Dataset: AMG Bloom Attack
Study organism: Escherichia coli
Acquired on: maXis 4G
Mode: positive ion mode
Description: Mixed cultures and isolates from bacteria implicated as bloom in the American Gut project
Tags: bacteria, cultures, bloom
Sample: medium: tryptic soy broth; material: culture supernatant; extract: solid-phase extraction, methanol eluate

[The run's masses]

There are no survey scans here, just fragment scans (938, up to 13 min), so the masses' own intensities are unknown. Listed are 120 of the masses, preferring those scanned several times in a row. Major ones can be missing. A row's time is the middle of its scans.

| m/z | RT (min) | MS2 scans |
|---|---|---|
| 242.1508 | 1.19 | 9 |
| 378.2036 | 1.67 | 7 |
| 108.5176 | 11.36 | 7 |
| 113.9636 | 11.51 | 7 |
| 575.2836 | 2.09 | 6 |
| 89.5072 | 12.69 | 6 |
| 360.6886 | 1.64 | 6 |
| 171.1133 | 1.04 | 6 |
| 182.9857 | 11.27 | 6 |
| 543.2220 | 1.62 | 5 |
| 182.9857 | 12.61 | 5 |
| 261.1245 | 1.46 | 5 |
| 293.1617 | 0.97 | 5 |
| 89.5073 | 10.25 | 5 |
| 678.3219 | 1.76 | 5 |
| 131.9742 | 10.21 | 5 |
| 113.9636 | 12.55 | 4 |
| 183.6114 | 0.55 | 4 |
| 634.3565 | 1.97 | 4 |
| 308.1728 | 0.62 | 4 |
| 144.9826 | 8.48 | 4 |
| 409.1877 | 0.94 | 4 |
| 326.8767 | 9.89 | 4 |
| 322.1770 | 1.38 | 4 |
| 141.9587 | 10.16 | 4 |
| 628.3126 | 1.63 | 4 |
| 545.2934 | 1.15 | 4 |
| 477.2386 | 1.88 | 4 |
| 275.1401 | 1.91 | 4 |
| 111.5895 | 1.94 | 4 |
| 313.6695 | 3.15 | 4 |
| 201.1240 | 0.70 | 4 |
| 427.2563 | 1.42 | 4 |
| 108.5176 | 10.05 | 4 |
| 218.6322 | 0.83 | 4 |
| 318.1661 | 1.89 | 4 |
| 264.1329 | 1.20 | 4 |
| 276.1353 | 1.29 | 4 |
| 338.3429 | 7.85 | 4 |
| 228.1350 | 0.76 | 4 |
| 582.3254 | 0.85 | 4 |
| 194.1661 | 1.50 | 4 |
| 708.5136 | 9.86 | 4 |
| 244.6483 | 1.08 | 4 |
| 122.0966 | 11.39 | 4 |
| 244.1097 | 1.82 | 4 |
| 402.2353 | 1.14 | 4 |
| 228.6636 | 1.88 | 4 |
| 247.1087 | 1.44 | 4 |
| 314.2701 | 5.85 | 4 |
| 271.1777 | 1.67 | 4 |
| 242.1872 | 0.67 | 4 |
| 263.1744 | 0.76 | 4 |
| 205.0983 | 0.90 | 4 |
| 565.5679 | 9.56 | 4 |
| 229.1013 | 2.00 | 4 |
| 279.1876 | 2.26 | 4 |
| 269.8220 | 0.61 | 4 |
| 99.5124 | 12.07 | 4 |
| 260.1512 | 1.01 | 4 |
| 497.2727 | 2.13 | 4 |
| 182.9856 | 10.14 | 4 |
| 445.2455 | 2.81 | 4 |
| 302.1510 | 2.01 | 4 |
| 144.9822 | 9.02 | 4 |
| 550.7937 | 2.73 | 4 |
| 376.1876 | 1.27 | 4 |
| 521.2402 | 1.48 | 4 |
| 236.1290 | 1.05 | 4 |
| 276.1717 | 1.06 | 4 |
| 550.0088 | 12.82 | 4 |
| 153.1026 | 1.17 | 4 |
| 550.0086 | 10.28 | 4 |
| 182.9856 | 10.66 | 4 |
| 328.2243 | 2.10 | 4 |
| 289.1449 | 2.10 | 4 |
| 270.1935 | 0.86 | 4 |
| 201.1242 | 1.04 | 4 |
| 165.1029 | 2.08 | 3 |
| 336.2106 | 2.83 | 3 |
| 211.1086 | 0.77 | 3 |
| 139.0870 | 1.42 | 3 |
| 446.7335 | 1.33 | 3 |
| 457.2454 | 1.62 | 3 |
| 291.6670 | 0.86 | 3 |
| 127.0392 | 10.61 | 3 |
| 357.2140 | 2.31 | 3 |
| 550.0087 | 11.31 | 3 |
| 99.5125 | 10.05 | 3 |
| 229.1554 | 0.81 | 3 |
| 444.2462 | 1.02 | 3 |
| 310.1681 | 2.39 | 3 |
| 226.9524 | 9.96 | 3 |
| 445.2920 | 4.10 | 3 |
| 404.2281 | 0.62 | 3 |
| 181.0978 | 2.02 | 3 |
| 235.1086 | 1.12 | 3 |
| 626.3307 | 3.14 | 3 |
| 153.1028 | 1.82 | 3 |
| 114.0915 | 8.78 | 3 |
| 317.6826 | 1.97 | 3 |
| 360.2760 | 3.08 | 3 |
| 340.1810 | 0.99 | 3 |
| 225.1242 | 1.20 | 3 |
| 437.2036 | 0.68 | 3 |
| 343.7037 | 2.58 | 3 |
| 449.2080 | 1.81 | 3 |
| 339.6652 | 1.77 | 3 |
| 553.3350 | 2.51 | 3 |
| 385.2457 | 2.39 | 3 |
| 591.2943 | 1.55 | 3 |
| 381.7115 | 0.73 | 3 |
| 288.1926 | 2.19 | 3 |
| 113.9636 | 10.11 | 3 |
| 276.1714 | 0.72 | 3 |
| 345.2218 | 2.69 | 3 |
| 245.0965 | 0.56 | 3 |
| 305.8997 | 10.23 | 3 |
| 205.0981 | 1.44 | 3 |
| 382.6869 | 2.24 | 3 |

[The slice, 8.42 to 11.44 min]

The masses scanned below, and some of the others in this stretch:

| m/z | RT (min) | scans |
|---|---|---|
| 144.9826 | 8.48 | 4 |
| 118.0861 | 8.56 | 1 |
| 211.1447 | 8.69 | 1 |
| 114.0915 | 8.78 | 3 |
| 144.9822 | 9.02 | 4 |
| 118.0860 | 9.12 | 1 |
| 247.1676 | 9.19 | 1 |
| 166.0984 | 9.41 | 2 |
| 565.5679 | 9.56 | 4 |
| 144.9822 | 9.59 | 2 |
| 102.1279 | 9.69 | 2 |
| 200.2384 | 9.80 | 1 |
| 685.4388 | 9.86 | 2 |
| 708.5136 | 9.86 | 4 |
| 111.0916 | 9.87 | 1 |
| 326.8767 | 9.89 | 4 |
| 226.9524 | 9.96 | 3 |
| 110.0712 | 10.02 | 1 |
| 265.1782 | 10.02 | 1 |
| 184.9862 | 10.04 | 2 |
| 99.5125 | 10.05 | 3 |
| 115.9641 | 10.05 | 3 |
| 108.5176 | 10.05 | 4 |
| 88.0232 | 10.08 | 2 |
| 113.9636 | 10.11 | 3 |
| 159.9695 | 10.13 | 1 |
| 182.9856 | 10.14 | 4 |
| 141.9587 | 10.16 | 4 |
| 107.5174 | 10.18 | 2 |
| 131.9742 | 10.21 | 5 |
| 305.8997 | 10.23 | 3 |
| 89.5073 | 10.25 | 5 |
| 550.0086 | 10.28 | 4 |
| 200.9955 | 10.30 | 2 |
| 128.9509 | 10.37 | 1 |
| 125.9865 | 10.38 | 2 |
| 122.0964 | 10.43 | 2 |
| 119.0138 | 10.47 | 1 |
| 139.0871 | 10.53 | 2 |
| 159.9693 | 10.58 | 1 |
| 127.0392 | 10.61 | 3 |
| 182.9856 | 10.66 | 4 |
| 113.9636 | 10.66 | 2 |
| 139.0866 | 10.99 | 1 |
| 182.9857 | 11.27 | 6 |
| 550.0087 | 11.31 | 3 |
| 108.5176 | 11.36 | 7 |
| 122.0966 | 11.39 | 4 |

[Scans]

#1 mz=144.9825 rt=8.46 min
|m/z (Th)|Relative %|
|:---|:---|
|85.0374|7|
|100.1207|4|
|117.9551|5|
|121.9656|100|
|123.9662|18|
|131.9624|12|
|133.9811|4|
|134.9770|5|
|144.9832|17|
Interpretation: Ion formula probably C5H2N2NaS+. A better scan would help confirm this. Some main peaks are unassigned, so the spectrum may be mixed.

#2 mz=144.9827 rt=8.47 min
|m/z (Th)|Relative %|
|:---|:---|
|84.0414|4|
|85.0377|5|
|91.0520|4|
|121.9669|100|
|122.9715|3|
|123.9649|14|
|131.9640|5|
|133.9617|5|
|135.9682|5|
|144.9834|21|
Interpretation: Reads as inorganic or metal-containing ion. Confidence 0.80.

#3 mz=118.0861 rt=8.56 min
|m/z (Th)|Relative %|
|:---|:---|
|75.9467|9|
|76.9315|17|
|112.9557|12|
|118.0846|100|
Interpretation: Ion formula probably C5H12NO2+.

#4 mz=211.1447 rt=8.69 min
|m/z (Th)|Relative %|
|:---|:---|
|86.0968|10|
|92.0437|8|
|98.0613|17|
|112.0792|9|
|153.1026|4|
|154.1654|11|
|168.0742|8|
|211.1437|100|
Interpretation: Ion formula probably C11H19N2O2+.

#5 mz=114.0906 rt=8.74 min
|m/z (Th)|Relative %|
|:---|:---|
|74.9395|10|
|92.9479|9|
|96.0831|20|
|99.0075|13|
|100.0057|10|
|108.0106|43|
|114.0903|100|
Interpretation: Composition C6H12NO+; not identified further. A better scan would help confirm this.

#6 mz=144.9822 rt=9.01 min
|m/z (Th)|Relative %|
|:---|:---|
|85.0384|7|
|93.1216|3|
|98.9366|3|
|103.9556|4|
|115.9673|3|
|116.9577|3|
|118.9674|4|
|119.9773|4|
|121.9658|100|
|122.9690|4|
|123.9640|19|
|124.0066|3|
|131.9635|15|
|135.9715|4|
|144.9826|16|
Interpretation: Reads as inorganic or metal-containing ion. Confidence 0.80.

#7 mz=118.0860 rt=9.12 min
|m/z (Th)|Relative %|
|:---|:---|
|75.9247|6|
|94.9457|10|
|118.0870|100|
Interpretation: Composition C5H12NO2+; not identified further. A better scan would help confirm this.

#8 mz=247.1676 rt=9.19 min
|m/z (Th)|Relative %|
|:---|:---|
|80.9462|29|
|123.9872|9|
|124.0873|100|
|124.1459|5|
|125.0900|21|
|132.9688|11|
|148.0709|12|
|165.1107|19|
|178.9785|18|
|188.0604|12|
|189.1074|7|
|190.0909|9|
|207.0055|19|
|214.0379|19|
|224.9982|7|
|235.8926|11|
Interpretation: Composition C12H19N6+; not identified further. A better scan would help confirm this. Some main peaks are unassigned, so the spectrum may be mixed.

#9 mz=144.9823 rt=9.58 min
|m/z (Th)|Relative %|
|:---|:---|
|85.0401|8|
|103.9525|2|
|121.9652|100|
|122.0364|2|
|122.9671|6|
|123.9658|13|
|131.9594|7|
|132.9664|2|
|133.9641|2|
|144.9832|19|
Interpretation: Reads as inorganic or metal-containing ion. Confidence 0.80.

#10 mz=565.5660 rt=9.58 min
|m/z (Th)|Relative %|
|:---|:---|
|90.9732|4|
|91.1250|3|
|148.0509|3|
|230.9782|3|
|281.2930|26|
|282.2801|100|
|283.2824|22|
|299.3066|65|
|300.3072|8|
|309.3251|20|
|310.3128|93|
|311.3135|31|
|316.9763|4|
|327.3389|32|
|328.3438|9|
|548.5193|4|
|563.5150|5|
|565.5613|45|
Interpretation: Likely N-[2-(hexadecanoylamino)ethyl]octadecanamide, CCCCCCCCCCCCCCCCCC(=O)NCCNC(=O)CCCCCCCCCCCCCCC or a close isomer (C36H72N2O2, [M+H]+). Confidence 0.72.
Peak assignments: 281.2930 = C18H37N2+; 282.2801 = C18H36NO+; 299.3066 = C18H39N2O+; 309.3251 = C20H41N2+; 310.3128 = C20H40NO+; 327.3389 = C20H43N2O+; 565.5613 = precursor

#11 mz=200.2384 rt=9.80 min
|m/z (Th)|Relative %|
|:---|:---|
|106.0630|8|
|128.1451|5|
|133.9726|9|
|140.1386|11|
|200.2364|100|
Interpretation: Ion formula probably C13H30N+. A better scan would help confirm this.

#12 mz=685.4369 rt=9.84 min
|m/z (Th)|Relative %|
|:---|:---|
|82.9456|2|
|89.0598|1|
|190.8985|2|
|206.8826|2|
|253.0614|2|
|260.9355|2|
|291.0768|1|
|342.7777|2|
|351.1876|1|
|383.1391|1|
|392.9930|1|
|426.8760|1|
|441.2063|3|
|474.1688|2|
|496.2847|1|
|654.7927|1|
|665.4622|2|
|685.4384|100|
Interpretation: Ion formula probably C42H63NaO4P+. Another ion of the same compound would help confirm this.

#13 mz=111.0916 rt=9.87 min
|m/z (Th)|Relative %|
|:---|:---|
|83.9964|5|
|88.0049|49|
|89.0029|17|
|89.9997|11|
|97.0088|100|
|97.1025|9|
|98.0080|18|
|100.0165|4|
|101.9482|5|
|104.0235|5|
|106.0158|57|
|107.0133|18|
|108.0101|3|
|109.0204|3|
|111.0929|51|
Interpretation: Ion formula probably C6H11N2+. A better scan would help confirm this. Some main peaks are unassigned, so the spectrum may be mixed.

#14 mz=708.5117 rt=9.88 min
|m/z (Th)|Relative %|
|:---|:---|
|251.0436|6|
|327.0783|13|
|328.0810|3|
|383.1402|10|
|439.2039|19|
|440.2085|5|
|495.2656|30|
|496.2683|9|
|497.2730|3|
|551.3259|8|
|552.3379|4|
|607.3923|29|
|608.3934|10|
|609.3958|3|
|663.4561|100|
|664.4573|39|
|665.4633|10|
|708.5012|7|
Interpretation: Losses from the precursor: C2H7N to 663.4561. Formula candidates: C37H75NO9P+, score 0.08.

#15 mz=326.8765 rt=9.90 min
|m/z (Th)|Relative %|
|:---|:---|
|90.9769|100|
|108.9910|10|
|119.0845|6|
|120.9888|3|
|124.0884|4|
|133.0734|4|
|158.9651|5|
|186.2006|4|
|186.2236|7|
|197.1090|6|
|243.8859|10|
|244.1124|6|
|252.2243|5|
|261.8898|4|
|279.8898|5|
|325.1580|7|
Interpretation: Probably not a sample metabolite as such: salt cluster ion, C2H6O6Cl2Na4K+. Confidence 0.97.

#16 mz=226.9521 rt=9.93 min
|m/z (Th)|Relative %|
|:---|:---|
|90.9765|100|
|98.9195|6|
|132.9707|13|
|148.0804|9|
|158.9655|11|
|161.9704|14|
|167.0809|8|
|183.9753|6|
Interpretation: Reads as salt cluster ion. A better scan would help confirm this. Confidence 0.95.

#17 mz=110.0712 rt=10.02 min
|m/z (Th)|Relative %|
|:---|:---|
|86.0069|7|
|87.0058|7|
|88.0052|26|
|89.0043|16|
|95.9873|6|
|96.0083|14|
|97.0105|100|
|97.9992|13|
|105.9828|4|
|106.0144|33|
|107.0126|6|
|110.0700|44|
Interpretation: Likely formula C5H7N3 ([M+H]+, ion C5H8N3+). Some main peaks are unassigned, so the spectrum may be mixed.

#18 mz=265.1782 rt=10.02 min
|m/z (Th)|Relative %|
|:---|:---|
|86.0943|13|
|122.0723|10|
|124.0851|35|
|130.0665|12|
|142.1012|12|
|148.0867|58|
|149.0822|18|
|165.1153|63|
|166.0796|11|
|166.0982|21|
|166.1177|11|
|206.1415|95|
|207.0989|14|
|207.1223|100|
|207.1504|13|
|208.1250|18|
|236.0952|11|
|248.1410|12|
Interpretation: Ion formula probably C12H21N6O+. Another ion of the same compound would help confirm this. Confidence 0.69.
Peak assignments: 124.0851 = C6H10N3+; 130.0665 = C9H8N+; 148.0867 = C8H10N3+; 149.0822 = C7H9N4+; 166.0982 = C8H12N3O+; 207.0989 = C8H11N6O+; 207.1223 = C10H15N4O+

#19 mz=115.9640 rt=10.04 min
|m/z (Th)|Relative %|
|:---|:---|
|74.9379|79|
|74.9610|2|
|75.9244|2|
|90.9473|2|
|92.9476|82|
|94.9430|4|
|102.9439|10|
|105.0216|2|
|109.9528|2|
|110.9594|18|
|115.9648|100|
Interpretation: Reads as inorganic or metal-containing ion. Confidence 0.80.

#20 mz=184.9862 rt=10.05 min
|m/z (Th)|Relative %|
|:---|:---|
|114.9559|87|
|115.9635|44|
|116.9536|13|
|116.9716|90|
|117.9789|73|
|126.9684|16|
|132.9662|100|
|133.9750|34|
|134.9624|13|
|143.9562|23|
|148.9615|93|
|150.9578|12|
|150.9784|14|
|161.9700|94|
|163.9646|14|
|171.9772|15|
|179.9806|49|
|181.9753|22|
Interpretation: Reads as inorganic or metal-containing ion. Confidence 0.80.

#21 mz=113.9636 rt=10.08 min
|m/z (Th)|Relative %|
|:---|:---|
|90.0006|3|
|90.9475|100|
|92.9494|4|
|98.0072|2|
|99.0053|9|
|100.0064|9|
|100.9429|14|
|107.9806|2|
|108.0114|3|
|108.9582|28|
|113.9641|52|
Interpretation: Reads as inorganic or metal-containing ion. Confidence 0.80.

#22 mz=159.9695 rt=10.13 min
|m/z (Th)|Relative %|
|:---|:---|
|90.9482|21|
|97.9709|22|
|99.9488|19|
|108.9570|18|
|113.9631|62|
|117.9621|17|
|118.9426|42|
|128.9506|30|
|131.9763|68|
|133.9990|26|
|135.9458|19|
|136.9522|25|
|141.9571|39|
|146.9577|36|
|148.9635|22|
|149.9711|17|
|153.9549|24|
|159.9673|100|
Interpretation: Reads as inorganic or metal-containing ion. A better scan would help confirm this. Confidence 0.78.

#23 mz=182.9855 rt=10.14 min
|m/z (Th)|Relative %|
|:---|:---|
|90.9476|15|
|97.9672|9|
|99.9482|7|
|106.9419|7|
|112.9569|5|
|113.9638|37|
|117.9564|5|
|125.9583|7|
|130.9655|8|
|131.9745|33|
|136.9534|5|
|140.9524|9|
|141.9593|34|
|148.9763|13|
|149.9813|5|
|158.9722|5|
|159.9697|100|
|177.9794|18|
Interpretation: Reads as inorganic or metal-containing ion. A better scan would help confirm this. Confidence 0.78.

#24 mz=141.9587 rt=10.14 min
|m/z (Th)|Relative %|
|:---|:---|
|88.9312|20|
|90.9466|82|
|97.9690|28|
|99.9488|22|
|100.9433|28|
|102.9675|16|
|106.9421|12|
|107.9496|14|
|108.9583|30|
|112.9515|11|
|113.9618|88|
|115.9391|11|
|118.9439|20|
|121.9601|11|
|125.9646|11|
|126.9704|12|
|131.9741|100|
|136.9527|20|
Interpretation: Reads as inorganic or metal-containing ion. A better scan would help confirm this. Confidence 0.78.

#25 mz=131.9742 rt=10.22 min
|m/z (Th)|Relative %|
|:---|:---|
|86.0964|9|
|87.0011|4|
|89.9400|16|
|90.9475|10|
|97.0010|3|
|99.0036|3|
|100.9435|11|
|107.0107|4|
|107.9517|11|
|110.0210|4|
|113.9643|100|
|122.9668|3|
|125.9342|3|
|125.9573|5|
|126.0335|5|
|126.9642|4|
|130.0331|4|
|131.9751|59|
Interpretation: Probably not a sample metabolite as such: iron adduct ion, FeC2H6NO2+. A better scan would help confirm this. Confidence 0.94.

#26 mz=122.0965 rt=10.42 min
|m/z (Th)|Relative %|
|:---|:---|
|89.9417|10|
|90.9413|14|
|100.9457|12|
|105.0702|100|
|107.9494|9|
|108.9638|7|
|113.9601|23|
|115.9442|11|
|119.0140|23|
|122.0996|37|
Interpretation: Composition C8H12N+; not identified further. Confidence 1.00.
Peak assignments: 105.0702 = C8H9+

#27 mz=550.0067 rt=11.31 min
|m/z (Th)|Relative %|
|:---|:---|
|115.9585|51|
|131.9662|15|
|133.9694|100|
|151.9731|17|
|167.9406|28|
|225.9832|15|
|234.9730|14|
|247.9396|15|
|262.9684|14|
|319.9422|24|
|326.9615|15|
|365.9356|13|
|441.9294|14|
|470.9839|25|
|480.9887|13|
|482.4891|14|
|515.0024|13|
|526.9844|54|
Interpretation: Reads as inorganic or metal-containing ion. A better scan would help confirm this. Confidence 0.70.

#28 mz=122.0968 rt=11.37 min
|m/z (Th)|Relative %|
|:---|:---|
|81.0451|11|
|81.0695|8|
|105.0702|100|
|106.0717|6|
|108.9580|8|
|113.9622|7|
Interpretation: Composition C8H12N+; not identified further. Confidence 0.92.
Peak assignments: 81.0695 = C6H9+; 105.0702 = C8H9+

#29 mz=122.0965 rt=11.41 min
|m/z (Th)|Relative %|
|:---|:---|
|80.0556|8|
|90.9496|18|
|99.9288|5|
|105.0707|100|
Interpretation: Composition C8H12N+; not identified further. Confidence 1.00.
Peak assignments: 105.0707 = C8H9+

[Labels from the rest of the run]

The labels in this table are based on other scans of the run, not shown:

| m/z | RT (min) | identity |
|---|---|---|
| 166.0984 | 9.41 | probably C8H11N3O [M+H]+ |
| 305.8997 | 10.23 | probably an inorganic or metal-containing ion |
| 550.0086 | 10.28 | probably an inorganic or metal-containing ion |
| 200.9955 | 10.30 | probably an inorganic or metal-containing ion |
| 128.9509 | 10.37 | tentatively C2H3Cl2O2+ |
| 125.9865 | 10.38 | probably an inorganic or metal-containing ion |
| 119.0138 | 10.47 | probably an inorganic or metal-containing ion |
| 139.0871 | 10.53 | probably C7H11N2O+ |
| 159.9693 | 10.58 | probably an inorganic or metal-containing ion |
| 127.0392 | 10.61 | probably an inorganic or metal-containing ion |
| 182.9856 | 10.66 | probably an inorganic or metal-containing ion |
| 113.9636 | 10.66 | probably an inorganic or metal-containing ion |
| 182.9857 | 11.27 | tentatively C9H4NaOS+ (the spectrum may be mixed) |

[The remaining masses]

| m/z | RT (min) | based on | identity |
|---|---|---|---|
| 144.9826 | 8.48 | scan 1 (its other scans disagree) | tentatively C5H2N2NaS+ (the spectrum may be mixed) |
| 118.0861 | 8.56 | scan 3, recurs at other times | tentatively C5H12NO2+ (perhaps background, or a peak's tail) |
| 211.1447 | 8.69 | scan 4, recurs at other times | tentatively C11H19N2O2+ (perhaps background, or a peak's tail) |
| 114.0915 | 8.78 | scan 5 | probably C6H12NO+ |
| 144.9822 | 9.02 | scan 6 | probably an inorganic or metal-containing ion |
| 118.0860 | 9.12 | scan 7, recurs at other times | probably C5H12NO2+ (perhaps background, or a peak's tail) |
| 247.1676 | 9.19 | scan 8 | probably C12H19N6+ (the spectrum may be mixed) |
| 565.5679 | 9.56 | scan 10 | likely N-[2-(hexadecanoylamino)ethyl]octadecanamide or an isomer, C36H72N2O2 [M+H]+, usually a lab contaminant |
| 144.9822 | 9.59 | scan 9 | probably an inorganic or metal-containing ion |
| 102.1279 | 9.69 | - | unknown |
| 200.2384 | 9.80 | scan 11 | tentatively C13H30N+ |
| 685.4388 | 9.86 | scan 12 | tentatively C42H63NaO4P+ |
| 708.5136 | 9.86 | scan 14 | unknown |
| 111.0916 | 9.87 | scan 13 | tentatively C6H11N2+ (the spectrum may be mixed) |
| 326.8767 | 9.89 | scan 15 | probably a salt cluster ion |
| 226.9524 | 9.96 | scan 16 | probably a salt cluster ion |
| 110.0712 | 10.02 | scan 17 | probably C5H7N3 [M+H]+ (the spectrum may be mixed) |
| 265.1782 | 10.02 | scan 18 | tentatively C12H21N6O+ |
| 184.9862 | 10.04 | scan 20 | probably an inorganic or metal-containing ion |
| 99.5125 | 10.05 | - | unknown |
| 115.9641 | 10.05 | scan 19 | probably an inorganic or metal-containing ion |
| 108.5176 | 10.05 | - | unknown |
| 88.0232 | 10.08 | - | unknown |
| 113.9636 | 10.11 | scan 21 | probably an inorganic or metal-containing ion |
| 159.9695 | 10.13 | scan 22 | probably an inorganic or metal-containing ion |
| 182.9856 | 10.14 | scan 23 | probably an inorganic or metal-containing ion |
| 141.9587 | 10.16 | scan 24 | probably an inorganic or metal-containing ion |
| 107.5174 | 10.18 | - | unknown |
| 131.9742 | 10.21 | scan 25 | probably an iron adduct ion |
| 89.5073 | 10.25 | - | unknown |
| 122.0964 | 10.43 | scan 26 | C8H12N+ |
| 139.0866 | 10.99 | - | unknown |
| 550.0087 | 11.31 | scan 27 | probably an inorganic or metal-containing ion |
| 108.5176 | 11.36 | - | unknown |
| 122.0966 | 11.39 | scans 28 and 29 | C8H12N+ |